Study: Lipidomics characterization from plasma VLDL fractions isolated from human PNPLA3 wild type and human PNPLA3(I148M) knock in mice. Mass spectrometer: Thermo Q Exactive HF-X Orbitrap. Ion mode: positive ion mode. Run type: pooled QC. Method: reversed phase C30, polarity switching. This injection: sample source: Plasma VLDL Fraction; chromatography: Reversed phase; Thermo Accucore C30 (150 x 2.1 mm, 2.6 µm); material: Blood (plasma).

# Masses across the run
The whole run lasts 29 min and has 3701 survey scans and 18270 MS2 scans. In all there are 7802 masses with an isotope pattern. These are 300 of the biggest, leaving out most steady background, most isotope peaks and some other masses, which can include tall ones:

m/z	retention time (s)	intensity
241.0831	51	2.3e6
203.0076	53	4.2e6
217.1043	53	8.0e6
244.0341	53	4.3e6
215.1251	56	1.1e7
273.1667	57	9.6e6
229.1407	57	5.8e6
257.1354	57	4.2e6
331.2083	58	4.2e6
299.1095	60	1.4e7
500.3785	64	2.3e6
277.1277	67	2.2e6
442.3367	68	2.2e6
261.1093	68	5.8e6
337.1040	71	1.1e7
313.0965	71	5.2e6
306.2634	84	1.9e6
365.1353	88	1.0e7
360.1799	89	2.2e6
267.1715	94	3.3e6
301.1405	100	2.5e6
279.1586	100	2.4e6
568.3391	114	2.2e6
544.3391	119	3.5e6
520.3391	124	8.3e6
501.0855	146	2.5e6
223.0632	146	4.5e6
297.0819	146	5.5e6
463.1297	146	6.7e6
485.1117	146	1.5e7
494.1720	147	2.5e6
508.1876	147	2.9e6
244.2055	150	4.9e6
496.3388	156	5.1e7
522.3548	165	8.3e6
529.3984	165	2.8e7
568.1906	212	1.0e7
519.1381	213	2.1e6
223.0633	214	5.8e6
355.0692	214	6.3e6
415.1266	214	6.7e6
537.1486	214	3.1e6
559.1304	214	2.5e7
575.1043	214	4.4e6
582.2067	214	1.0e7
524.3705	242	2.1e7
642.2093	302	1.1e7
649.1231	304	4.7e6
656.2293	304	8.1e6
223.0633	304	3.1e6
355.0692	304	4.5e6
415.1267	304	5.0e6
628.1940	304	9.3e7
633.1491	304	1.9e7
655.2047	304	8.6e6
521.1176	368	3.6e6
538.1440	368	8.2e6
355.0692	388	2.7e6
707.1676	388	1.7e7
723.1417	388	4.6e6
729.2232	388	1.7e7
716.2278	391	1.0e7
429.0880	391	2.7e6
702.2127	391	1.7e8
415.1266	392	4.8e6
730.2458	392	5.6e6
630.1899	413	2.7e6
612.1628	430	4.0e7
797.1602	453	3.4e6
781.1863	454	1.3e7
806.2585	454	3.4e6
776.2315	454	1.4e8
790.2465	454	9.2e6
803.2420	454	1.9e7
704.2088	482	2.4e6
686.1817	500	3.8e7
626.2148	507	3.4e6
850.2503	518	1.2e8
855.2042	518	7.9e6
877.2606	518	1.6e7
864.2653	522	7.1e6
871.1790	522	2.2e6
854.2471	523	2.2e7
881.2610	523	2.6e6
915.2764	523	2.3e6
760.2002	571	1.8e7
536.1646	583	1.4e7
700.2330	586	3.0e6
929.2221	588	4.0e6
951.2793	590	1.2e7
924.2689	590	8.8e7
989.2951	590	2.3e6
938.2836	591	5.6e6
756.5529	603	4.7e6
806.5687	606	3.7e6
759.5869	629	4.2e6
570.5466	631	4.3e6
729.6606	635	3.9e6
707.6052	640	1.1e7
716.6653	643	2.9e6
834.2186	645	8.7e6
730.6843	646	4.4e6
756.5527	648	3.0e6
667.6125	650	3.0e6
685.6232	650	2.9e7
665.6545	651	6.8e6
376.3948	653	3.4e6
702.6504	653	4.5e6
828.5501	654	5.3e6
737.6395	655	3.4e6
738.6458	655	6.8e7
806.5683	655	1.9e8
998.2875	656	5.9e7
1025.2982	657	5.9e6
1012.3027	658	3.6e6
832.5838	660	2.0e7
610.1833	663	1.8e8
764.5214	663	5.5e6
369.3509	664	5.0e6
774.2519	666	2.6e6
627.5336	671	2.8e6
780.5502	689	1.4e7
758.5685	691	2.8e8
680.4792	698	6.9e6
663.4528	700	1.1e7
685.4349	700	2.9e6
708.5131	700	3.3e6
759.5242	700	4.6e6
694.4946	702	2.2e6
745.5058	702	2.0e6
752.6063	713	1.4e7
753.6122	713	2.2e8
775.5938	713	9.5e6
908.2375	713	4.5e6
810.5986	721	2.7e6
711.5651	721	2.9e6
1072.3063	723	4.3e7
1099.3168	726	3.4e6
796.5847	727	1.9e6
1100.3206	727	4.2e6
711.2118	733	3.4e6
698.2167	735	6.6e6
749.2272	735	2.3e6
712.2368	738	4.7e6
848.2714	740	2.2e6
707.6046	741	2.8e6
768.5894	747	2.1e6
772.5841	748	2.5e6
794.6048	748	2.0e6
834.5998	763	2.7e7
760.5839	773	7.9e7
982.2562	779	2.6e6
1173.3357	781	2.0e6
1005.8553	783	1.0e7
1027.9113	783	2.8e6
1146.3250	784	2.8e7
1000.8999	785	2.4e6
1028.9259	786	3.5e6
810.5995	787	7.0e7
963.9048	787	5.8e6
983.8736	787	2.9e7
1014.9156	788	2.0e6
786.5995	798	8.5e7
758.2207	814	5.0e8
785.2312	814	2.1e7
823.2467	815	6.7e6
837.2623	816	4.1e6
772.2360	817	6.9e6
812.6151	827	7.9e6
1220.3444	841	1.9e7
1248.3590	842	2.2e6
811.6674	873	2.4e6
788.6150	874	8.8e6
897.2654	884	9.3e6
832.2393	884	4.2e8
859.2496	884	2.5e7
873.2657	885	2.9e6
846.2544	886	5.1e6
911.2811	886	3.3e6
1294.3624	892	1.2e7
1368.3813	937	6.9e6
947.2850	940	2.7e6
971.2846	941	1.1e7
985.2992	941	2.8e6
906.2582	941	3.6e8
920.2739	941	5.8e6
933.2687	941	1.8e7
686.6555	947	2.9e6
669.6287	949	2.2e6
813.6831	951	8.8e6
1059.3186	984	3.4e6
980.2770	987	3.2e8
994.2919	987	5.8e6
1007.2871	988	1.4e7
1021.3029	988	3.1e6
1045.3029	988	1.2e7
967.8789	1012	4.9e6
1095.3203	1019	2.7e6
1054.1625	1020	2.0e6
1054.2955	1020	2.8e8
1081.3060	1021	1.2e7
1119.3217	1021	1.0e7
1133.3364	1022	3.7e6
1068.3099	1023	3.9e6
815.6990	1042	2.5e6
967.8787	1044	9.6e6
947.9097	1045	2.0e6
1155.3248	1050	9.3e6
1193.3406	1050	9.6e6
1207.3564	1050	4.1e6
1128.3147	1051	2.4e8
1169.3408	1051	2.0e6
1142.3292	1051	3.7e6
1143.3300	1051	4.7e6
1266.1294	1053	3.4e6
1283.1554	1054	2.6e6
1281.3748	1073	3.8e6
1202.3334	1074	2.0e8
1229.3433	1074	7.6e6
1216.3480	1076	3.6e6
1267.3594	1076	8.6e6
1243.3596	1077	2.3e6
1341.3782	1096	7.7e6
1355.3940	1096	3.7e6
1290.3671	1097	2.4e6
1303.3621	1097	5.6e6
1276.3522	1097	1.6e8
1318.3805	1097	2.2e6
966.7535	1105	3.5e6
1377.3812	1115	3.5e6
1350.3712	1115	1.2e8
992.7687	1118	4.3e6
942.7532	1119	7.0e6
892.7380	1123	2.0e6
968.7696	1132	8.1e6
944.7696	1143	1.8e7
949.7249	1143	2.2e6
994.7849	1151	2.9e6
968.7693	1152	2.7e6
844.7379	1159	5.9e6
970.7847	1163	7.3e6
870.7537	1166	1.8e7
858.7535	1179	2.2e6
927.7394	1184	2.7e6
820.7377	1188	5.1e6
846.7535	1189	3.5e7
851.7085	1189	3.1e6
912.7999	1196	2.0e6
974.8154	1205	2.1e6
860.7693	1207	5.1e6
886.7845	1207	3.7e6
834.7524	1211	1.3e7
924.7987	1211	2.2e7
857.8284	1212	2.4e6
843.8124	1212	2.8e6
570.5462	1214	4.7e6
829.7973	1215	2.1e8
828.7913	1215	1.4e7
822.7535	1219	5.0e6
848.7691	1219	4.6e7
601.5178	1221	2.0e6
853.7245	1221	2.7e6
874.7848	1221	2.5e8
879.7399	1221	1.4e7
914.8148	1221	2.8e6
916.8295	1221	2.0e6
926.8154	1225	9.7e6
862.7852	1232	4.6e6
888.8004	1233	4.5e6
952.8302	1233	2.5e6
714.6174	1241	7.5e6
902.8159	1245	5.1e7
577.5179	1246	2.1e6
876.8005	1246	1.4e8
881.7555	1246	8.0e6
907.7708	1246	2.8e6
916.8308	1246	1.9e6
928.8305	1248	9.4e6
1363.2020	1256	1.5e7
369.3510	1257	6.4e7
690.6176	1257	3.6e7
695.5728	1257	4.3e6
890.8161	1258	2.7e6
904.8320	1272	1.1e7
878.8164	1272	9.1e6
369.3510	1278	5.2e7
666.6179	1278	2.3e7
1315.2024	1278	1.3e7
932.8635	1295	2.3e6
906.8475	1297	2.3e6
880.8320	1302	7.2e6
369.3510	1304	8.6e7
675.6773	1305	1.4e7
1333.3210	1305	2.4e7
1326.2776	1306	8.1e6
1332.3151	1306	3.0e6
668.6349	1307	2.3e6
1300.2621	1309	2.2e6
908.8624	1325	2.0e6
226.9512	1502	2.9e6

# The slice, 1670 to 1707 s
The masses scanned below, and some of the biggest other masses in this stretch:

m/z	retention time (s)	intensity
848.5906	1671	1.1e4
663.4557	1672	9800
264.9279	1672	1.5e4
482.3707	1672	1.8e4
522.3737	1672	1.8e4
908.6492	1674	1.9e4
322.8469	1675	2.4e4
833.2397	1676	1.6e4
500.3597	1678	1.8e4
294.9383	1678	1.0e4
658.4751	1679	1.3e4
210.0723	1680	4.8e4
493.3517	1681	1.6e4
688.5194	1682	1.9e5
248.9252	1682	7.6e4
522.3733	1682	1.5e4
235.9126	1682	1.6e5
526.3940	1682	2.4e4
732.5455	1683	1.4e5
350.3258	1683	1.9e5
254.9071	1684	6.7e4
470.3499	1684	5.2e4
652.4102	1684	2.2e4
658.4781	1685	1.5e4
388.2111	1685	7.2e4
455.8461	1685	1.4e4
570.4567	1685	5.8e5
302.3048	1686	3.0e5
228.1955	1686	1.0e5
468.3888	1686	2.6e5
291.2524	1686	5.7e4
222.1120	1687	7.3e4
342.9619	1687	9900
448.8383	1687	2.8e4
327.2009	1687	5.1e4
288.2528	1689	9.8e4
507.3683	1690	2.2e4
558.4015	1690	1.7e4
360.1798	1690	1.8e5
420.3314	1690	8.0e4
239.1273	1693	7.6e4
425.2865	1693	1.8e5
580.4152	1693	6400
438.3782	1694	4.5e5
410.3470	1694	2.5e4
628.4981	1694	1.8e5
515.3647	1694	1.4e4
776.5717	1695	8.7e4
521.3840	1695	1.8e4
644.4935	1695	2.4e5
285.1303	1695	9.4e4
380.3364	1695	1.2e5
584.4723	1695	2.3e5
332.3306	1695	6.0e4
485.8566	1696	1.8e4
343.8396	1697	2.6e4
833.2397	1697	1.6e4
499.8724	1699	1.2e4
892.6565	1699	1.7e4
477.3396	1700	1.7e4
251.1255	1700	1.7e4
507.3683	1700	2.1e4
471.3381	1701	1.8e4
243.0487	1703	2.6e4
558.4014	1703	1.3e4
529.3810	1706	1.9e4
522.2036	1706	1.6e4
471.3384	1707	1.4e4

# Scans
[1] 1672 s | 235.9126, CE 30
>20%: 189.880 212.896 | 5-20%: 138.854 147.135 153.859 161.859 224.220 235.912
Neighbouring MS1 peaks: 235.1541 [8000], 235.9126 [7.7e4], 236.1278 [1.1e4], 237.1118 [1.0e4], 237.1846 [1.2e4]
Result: Likely inorganic or metal-containing ion.

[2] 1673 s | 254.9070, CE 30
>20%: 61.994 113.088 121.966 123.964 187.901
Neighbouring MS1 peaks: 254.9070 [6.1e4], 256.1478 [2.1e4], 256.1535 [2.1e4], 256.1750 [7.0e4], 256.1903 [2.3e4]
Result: Likely inorganic or metal-containing ion. The spectrum may be mixed.

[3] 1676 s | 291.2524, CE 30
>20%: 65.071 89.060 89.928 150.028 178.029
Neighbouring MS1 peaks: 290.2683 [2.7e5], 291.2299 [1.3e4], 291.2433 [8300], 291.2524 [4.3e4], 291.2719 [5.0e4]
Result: Ion formula probably C16H35O4+. The spectrum may be mixed.

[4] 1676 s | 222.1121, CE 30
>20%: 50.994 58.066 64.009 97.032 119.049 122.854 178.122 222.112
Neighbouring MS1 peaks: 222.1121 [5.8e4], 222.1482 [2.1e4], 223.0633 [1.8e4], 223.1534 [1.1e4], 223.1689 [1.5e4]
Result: Ion formula probably C12H16NO3+.
Peak formulas, by exact mass: 222.112 = precursor; 178.122 = C11H16NO+ (CO2 lost); 119.049 = C8H7O+; 58.066 = C3H8N+

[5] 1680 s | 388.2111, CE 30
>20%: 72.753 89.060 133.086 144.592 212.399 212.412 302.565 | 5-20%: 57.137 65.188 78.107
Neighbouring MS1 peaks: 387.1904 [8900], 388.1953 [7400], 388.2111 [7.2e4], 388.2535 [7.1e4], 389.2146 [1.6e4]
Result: Ion formula probably C22H30NO5+. Much of the strong signal is not assigned to this ion. The spectrum may be mixed.

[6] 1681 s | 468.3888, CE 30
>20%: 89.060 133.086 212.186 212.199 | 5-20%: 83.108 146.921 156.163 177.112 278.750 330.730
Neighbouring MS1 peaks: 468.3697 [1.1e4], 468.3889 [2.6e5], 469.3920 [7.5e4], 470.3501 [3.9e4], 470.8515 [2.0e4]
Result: Likely formula C24H50O7 ([M+NH4]+, ion C24H54NO7+).
Chance of each structure for C24H50O7 [M+NH4]+: Hexaethylene glycol monododecyl ether, CCCCCCCCCCCCOCCOCCOCCOCCOCCOCCO, p=0.36; CCCCCCCCCCOCCOCCOCCOCCOCCOCCOCC, p=0.06; something else, p=0.58

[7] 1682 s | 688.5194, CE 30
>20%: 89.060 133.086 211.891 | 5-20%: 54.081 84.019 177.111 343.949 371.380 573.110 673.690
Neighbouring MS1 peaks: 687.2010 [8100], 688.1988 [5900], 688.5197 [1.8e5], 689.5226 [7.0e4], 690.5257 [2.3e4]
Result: Likely formula C34H70O12 ([M+NH4]+, ion C34H74NO12+).
Chance of each structure for C34H70O12 [M+NH4]+: CCCCCCCCCCCCOCCOCCOCCOCCOCCOCCOCCOCCOCCOCCOCCO, p=0.46; CCCCCCCOCCOCCOCCOCCOCCOCCOCCOCCOCCOCCOCCOCCCCC, p=0.09; CCCCCCOCCOCCOCCOCCOCCOCCOCCOCCOCCOCCOCCOCCCCCC, p=0.07; CCCCCCCCOCCOCCOCCOCCOCCOCCOCCOCCOCCOCCOCCOCCCC, p=0.05; CCCCCCCCCOCCOCCOCCOCCOCCOCCOCCOCCOCCOCCOCCOCCC, p=0.04; something else, p=0.29
Peak formulas, by exact mass: 133.086 = C6H13O3+; 89.060 = C4H9O2+

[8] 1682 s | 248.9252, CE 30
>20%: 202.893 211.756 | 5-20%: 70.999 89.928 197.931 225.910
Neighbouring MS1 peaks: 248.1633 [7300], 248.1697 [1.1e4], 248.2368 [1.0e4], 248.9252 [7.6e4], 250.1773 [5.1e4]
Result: Likely inorganic or metal-containing ion.

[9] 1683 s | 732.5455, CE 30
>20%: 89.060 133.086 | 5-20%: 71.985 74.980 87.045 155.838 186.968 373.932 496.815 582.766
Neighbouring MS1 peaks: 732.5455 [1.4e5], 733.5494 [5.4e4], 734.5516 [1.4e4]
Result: Likely formula C36H74O13 ([M+NH4]+, ion C36H78NO13+). A better scan would help confirm this.
Chance of each structure for C36H74O13 [M+NH4]+: CCCCCCCCCCCCOCCOCCOCCOCCOCCOCCOCCOCCOCCOCCOCCOCCO, p=0.24; something else, p=0.76
Peak formulas, by exact mass: 133.086 = C6H13O3+; 89.060 = C4H9O2+; 87.045 = C4H7O2+

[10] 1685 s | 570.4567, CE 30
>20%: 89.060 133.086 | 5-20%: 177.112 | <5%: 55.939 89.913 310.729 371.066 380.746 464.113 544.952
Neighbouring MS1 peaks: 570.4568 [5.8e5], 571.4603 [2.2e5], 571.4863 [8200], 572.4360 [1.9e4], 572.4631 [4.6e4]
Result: Likely formula C29H60O9 ([M+NH4]+, ion C29H64NO9+). Class: Organooxygen compounds.
Chance of each structure for C29H60O9 [M+NH4]+: CCCCCCCCCCCC(C)OCCOCCOCCOCCOCCOCCOCCOCCO, p=0.26; CCCCCCCCCCCCCOCCOCCOCCOCCOCCOCCOCCOCCO, p=0.14; CCCCCCCCCCC(CC)OCCOCCOCCOCCOCCOCCOCCOCCO (in silico), p=0.04; CCCCCCC(CCCCCC)OCCOCCOCCOCCOCCOCCOCCOCCO (in silico), p=0.03; something else, p=0.53
Peak formulas, by exact mass: 177.112 = C8H17O4+; 133.086 = C6H13O3+; 89.060 = C4H9O2+

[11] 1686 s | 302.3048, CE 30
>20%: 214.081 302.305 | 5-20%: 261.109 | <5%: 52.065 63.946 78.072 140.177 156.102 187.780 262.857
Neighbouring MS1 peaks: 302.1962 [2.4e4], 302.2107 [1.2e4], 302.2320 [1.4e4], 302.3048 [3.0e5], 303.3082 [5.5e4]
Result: Ion formula probably C18H40NO2+.

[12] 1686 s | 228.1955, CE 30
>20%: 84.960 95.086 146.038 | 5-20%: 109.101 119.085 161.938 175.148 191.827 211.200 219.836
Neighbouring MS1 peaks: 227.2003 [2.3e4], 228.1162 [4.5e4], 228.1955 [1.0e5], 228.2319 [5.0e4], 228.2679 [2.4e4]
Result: Ion formula probably C13H26NO2+. The call may need more than this one scan. Much of the strong signal is not assigned to this ion. The spectrum may be mixed.

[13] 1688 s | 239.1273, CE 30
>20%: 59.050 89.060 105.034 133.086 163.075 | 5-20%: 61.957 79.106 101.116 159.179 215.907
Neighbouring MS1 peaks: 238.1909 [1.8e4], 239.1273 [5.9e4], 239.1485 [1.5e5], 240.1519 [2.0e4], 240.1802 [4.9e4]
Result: Likely formula C13H18O4 ([M+H]+, ion C13H19O4+). The spectrum may be mixed.
Peak formulas, by exact mass: 163.075 = C10H11O2+ (C3H8O2 lost); 133.086 = C6H13O3+; 105.034 = C7H5O+; 89.060 = C4H9O2+; 59.050 = C3H7O+

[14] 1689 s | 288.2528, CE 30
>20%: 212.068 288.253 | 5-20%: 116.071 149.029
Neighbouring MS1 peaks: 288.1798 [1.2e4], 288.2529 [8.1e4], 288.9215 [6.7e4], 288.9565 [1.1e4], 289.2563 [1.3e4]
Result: Ion formula probably C16H34NO3+. A better scan would help confirm this. Much of the strong signal is not assigned to this ion.

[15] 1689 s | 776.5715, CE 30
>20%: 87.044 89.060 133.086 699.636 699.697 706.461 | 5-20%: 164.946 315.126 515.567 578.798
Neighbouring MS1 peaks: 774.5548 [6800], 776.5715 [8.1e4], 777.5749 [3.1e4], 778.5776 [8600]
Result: Ion formula probably C38H82NO14+. The call may need more than this one scan.

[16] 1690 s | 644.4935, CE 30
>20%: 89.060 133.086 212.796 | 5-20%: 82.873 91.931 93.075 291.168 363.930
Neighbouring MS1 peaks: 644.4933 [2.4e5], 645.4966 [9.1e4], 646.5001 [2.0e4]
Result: Tentatively CCCCCCCCCCCCOCCOCCOCCOCCOCCOCCOCCOCCOCCOCCO or a related isomer (C32H66O11, [M+NH4]+). Class: Organooxygen compounds.
Peak formulas, by exact mass: 133.086 = C6H13O3+; 89.060 = C4H9O2+

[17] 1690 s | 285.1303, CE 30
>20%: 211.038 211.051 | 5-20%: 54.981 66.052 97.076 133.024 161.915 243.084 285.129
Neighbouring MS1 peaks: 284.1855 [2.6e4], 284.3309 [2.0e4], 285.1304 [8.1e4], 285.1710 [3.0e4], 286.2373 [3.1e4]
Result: Neutral losses: C3H6 to 243.084.

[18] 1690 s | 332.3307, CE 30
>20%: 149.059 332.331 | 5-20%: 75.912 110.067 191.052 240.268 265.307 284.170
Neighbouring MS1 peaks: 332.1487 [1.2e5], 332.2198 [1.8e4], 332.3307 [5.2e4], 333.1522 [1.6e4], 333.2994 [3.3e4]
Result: Ion formula probably C23H42N+. Much of the strong signal is not assigned to this ion. The spectrum may be mixed.

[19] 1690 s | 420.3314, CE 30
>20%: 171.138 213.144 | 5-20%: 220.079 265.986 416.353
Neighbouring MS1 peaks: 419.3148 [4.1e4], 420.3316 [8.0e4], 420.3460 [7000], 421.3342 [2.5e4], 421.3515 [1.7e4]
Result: Ion formula probably C22H46NO6+. Much of the strong signal is not assigned to this ion.

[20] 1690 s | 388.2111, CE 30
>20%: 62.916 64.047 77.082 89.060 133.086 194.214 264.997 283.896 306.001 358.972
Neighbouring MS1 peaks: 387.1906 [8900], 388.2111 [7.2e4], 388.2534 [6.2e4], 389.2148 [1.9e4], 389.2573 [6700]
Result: Ion formula probably C22H30NO5+. Much of the strong signal is not assigned to this ion.

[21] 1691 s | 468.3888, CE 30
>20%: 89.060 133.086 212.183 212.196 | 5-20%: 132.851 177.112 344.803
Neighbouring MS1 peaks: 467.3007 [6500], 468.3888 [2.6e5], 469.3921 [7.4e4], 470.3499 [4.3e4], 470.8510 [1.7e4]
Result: Tentatively Hexaethylene glycol monododecyl ether, CCCCCCCCCCCCOCCOCCOCCOCCOCCOCCO or a related isomer (C24H50O7, [M+NH4]+).
Chance of each structure for C24H50O7 [M+NH4]+: Hexaethylene glycol monododecyl ether, CCCCCCCCCCCCOCCOCCOCCOCCOCCOCCO, p=0.36; CCCCCCCCCCOCCOCCOCCOCCOCCOCCOCC, p=0.06; something else, p=0.58

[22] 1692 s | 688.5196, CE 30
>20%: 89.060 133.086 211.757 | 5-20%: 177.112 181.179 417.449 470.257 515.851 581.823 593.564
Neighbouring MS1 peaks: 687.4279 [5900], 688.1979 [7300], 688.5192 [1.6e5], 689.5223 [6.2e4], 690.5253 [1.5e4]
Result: Likely formula C34H70O12 ([M+NH4]+, ion C34H74NO12+). A better scan would help confirm this.
Chance of each structure for C34H70O12 [M+NH4]+: CCCCCCCCCCCCOCCOCCOCCOCCOCCOCCOCCOCCOCCOCCOCCO, p=0.33; CCCCCCCOCCOCCOCCOCCOCCOCCOCCOCCOCCOCCOCCOCCCCC, p=0.06; CCCCCCOCCOCCOCCOCCOCCOCCOCCOCCOCCOCCOCCOCCCCCC, p=0.05; CCCCCCCCOCCOCCOCCOCCOCCOCCOCCOCCOCCOCCOCCOCCCC, p=0.04; CCCCCCCCCOCCOCCOCCOCCOCCOCCOCCOCCOCCOCCOCCOCCC, p=0.03; something else, p=0.49
Peak formulas, by exact mass: 177.112 = C8H17O4+; 133.086 = C6H13O3+; 89.060 = C4H9O2+

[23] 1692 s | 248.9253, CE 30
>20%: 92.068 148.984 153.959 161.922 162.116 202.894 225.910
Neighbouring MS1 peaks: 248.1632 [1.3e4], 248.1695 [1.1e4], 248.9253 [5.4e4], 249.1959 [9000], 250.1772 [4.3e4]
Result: Likely inorganic or metal-containing ion.

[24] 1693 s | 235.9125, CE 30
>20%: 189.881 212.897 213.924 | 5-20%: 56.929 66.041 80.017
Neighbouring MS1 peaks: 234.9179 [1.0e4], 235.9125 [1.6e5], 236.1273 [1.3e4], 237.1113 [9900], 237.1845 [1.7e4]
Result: Likely inorganic or metal-containing ion.

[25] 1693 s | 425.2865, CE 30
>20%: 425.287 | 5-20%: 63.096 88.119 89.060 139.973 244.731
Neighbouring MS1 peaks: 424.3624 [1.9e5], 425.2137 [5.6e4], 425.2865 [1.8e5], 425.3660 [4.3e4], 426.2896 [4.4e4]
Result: Ion formula probably C22H42NaO6+. This ion alone may not settle the call.

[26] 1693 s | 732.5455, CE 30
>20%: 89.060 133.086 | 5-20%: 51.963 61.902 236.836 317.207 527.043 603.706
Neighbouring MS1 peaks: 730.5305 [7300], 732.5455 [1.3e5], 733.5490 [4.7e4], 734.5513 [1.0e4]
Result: Likely formula C36H74O13 ([M+NH4]+, ion C36H78NO13+).
Chance of each structure for C36H74O13 [M+NH4]+: CCCCCCCCCCCCOCCOCCOCCOCCOCCOCCOCCOCCOCCOCCOCCOCCO, p=0.39; CCCCCCCOCCOCCOCCOCCOCCOCCOCCOCCOCCOCCOCCOCCOCCCCC, p=0.03; something else, p=0.58
Peak formulas, by exact mass: 133.086 = C6H13O3+; 89.060 = C4H9O2+

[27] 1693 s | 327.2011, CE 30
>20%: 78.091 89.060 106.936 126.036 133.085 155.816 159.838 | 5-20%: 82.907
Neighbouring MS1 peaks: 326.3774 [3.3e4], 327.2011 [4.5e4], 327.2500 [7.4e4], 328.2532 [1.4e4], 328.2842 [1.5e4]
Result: [M+H]+ of C14H30O8; best candidate, uncertain: heptaethylene glycol, OCCOCCOCCOCCOCCOCCOCCO. The spectrum may be mixed.

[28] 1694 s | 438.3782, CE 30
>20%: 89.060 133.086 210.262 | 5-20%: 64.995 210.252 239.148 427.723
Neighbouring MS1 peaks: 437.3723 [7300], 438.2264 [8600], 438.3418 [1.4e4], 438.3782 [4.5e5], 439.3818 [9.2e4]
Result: Likely formula C23H48O6 ([M+NH4]+, ion C23H52NO6+). Class: Organooxygen compounds. A better scan would help confirm this.
Chance of each structure for C23H48O6 [M+NH4]+: 2-[2-[2-[2-(2-tridecoxyethoxy)ethoxy]ethoxy]ethoxy]ethanol, CCCCCCCCCCCCCOCCOCCOCCOCCOCCO, p=0.10; CCCCCCCCCCCC(C)OCCOCCOCCOCCOCCO (in silico), p=0.06; CCCCCCCC(CCCCC)OCCOCCOCCOCCOCCO, p=0.03; something else, p=0.81
Peak formulas, by exact mass: 239.148 = C10H23O6+

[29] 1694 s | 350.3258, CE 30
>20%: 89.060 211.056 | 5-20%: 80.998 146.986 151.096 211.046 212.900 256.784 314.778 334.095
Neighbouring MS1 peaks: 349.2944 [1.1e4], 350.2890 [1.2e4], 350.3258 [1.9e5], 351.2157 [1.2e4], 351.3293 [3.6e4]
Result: Ion formula probably C19H44NO4+. Much of the strong signal is not assigned to this ion.

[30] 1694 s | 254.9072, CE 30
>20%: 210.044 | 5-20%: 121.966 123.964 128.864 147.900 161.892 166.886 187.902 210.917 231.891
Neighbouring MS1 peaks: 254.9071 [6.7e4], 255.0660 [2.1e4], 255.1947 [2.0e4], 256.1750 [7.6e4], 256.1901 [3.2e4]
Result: Likely inorganic or metal-containing ion. The spectrum may be mixed.

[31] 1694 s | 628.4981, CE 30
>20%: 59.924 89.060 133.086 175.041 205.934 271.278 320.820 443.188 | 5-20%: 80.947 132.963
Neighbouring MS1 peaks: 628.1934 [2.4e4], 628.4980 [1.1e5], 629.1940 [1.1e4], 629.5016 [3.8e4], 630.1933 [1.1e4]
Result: Likely formula C32H66O10 ([M+NH4]+, ion C32H70NO10+).

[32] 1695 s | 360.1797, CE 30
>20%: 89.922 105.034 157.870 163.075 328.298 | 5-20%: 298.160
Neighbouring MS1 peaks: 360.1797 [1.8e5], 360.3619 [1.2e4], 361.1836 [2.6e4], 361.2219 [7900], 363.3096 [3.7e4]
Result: Tentatively Di(propylene glycol) dibenzoate, CC(COCC(C)OC(=O)c1ccccc1)OC(=O)c1ccccc1 or a related isomer (C20H22O5, [M+NH4]+).
Chance of each structure for C20H22O5 [M+NH4]+: Di(propylene glycol) dibenzoate, CC(COCC(C)OC(=O)c1ccccc1)OC(=O)c1ccccc1, p=0.44; something else, p=0.56
Peak formulas, by exact mass: 163.075 = C10H11O2+; 105.034 = C7H5O+

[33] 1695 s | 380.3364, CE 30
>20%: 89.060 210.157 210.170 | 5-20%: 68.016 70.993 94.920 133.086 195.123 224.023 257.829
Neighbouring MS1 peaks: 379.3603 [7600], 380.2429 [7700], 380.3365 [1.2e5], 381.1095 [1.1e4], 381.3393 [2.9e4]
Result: Ion formula probably C20H46NO5+. The call may need more than this one scan.

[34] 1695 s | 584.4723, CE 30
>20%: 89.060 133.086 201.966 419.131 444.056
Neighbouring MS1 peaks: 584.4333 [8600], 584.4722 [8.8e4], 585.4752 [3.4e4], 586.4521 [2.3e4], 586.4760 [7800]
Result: Likely formula C30H62O9 ([M+NH4]+, ion C30H66NO9+).
Chance of each structure for C30H62O9 [M+NH4]+: CCCCCCCCCCCCCCOCCOCCOCCOCCOCCOCCOCCOCCO, p=0.34; CCCCCCCCOCCOCCOCCOCCOCCOCCOCCOCCOCCCCCC, p=0.07; CCCCCCCOCCOCCOCCOCCOCCOCCOCCOCCOCCCCCCC, p=0.06; CCCCCCCCOCCOCCOCCOCCOCCOCCOCCOOCCCCCCCC, p=0.03; something else, p=0.50
Peak formulas, by exact mass: 133.086 = C6H13O3+; 89.060 = C4H9O2+

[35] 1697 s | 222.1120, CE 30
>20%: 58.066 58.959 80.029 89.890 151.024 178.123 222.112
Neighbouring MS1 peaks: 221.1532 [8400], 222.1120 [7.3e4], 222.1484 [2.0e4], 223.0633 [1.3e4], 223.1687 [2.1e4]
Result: Ion formula probably C12H16NO3+.
Peak formulas, by exact mass: 222.112 = precursor; 178.123 = C11H16NO+ (CO2 lost); 58.066 = C3H8N+

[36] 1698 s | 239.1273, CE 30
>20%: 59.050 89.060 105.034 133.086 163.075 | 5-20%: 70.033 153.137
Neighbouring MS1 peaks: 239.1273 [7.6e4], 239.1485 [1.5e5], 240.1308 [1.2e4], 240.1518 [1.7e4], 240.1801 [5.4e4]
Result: Likely formula C13H18O4 ([M+H]+, ion C13H19O4+). A better scan would help confirm this. The spectrum may be mixed.
Peak formulas, by exact mass: 163.075 = C10H11O2+ (C3H8O2 lost); 133.086 = C6H13O3+; 105.034 = C7H5O+; 89.060 = C4H9O2+; 59.050 = C3H7O+

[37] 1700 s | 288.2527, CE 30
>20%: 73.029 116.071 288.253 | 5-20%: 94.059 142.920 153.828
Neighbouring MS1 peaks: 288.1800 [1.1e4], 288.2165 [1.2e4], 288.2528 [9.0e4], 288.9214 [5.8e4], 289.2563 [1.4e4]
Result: Ion formula probably C16H34NO3+.
Peak formulas, by exact mass: 288.253 = precursor; 116.071 = C5H10NO2+; 73.029 = C3H5O2+

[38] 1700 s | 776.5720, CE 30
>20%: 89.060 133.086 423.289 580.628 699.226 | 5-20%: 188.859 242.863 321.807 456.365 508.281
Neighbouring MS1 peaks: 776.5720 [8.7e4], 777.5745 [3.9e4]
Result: Small ions: 133.086 C6H13O3+, 89.060 C4H9O2+. Possible markers: 133.086 (polyethylene glycol unit), 89.060 (polyethylene glycol unit).

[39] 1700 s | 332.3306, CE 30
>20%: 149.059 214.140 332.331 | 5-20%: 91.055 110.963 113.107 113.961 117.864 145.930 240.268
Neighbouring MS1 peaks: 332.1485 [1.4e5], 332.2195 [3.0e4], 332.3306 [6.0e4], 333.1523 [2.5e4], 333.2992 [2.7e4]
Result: Ion formula probably C23H42N+. Much of the strong signal is not assigned to this ion. The spectrum may be mixed.

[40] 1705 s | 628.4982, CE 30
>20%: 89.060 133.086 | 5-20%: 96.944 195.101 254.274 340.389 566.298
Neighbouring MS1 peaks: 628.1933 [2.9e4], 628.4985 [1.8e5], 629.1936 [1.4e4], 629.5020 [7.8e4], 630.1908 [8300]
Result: Ion formula probably C32H70NO10+.
Chance of each structure for C32H66O10 [M+NH4]+: CCCCCCCCCCCCCCOCCOCCOCCOCCOCCOCCOCCOCCOCCO, p=0.39; CCCCCCCCOCCOCCOCCOCCOCCOCCOCCOCCOCCOCCCCCC, p=0.05; CCCCCCCOCCOCCOCCOCCOCCOCCOCCOCCOCCOCCCCCCC, p=0.05; something else, p=0.51
Peak formulas, by exact mass: 133.086 = C6H13O3+; 89.060 = C4H9O2+

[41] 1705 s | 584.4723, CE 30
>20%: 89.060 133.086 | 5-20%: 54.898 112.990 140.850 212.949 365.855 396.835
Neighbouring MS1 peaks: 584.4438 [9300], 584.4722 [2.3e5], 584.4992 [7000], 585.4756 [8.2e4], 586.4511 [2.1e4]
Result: Ion formula probably C30H66NO9+.
Chance of each structure for C30H62O9 [M+NH4]+: CCCCCCCCCCCCCCOCCOCCOCCOCCOCCOCCOCCOCCO, p=0.43; CCCCCCCCOCCOCCOCCOCCOCCOCCOCCOCCOCCCCCC, p=0.03; CCCCCCCOCCOCCOCCOCCOCCOCCOCCOCCOCCCCCCC, p=0.03; something else, p=0.51
Peak formulas, by exact mass: 133.086 = C6H13O3+; 89.060 = C4H9O2+

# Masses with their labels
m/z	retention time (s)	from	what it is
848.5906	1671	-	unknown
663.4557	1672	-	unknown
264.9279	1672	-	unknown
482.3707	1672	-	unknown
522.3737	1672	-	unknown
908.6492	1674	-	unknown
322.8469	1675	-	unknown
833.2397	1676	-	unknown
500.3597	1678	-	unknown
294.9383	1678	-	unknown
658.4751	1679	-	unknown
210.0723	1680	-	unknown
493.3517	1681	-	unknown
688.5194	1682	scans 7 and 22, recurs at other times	probably C34H70O12 [M+NH4]+ (perhaps background, or a peak's tail)
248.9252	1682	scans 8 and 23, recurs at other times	probably an inorganic or metal-containing ion (perhaps background, or a peak's tail)
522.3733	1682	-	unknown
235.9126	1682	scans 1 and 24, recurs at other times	probably an inorganic or metal-containing ion (perhaps background, or a peak's tail)
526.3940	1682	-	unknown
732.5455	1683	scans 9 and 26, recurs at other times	probably C36H74O13 [M+NH4]+ (perhaps background, or a peak's tail)
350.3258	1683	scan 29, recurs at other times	tentatively C19H44NO4+ (the spectrum may be mixed) (perhaps background, or a peak's tail)
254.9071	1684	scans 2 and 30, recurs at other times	probably an inorganic or metal-containing ion (perhaps background, or a peak's tail)
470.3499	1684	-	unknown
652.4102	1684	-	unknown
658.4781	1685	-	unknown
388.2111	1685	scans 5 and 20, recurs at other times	tentatively C22H30NO5+ (the spectrum may be mixed) (perhaps background, or a peak's tail)
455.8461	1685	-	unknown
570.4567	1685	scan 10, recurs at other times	probably C29H60O9 [M+NH4]+ (perhaps background, or a peak's tail)
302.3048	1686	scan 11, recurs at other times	tentatively C18H40NO2+ (perhaps background, or a peak's tail)
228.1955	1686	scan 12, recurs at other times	tentatively C13H26NO2+ (the spectrum may be mixed) (perhaps background, or a peak's tail)
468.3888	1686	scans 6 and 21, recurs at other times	tentatively Hexaethylene glycol monododecyl ether or an isomer, C24H50O7 [M+NH4]+, usually a lab contaminant (perhaps background, or a peak's tail)
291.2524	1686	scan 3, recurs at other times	tentatively C16H35O4+ (the spectrum may be mixed) (perhaps background, or a peak's tail)
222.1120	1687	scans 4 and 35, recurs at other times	tentatively C12H16NO3+ (perhaps background, or a peak's tail)
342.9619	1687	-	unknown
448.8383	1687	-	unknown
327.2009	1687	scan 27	tentatively heptaethylene glycol, C14H30O8 [M+H]+ (the spectrum may be mixed), usually a lab contaminant
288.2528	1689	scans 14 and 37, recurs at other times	tentatively C16H34NO3+ (the spectrum may be mixed) (perhaps background, or a peak's tail)
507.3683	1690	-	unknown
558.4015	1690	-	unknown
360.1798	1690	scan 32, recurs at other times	tentatively Di(propylene glycol) dibenzoate or an isomer, C20H22O5 [M+NH4]+, usually a lab contaminant (perhaps background, or a peak's tail)
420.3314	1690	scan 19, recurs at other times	tentatively C22H46NO6+ (the spectrum may be mixed) (perhaps background, or a peak's tail)
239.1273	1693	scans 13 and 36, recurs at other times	probably C13H18O4 [M+H]+ (the spectrum may be mixed) (perhaps background, or a peak's tail)
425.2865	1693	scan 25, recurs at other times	tentatively C22H42NaO6+ (perhaps background, or a peak's tail)
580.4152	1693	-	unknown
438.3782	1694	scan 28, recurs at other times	probably C23H48O6 [M+NH4]+ (perhaps background, or a peak's tail)
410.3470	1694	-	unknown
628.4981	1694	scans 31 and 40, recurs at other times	probably C32H66O10 [M+NH4]+ (perhaps background, or a peak's tail)
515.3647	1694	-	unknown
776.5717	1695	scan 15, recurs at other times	tentatively C38H82NO14+ (perhaps background, or a peak's tail)
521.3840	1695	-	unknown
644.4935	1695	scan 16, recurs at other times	tentatively CCCCCCCCCCCCOCCOCCOCCOCCOCCOCCOCCOCCOCCOCCO or an isomer, C32H66O11 [M+NH4]+, usually a lab contaminant (perhaps background, or a peak's tail)
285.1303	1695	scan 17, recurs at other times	unknown (perhaps background, or a peak's tail)
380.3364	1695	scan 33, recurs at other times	tentatively C20H46NO5+ (perhaps background, or a peak's tail)
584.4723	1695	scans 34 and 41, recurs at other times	probably C30H62O9 [M+NH4]+ (perhaps background, or a peak's tail)
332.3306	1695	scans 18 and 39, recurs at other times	tentatively C23H42N+ (the spectrum may be mixed) (perhaps background, or a peak's tail)
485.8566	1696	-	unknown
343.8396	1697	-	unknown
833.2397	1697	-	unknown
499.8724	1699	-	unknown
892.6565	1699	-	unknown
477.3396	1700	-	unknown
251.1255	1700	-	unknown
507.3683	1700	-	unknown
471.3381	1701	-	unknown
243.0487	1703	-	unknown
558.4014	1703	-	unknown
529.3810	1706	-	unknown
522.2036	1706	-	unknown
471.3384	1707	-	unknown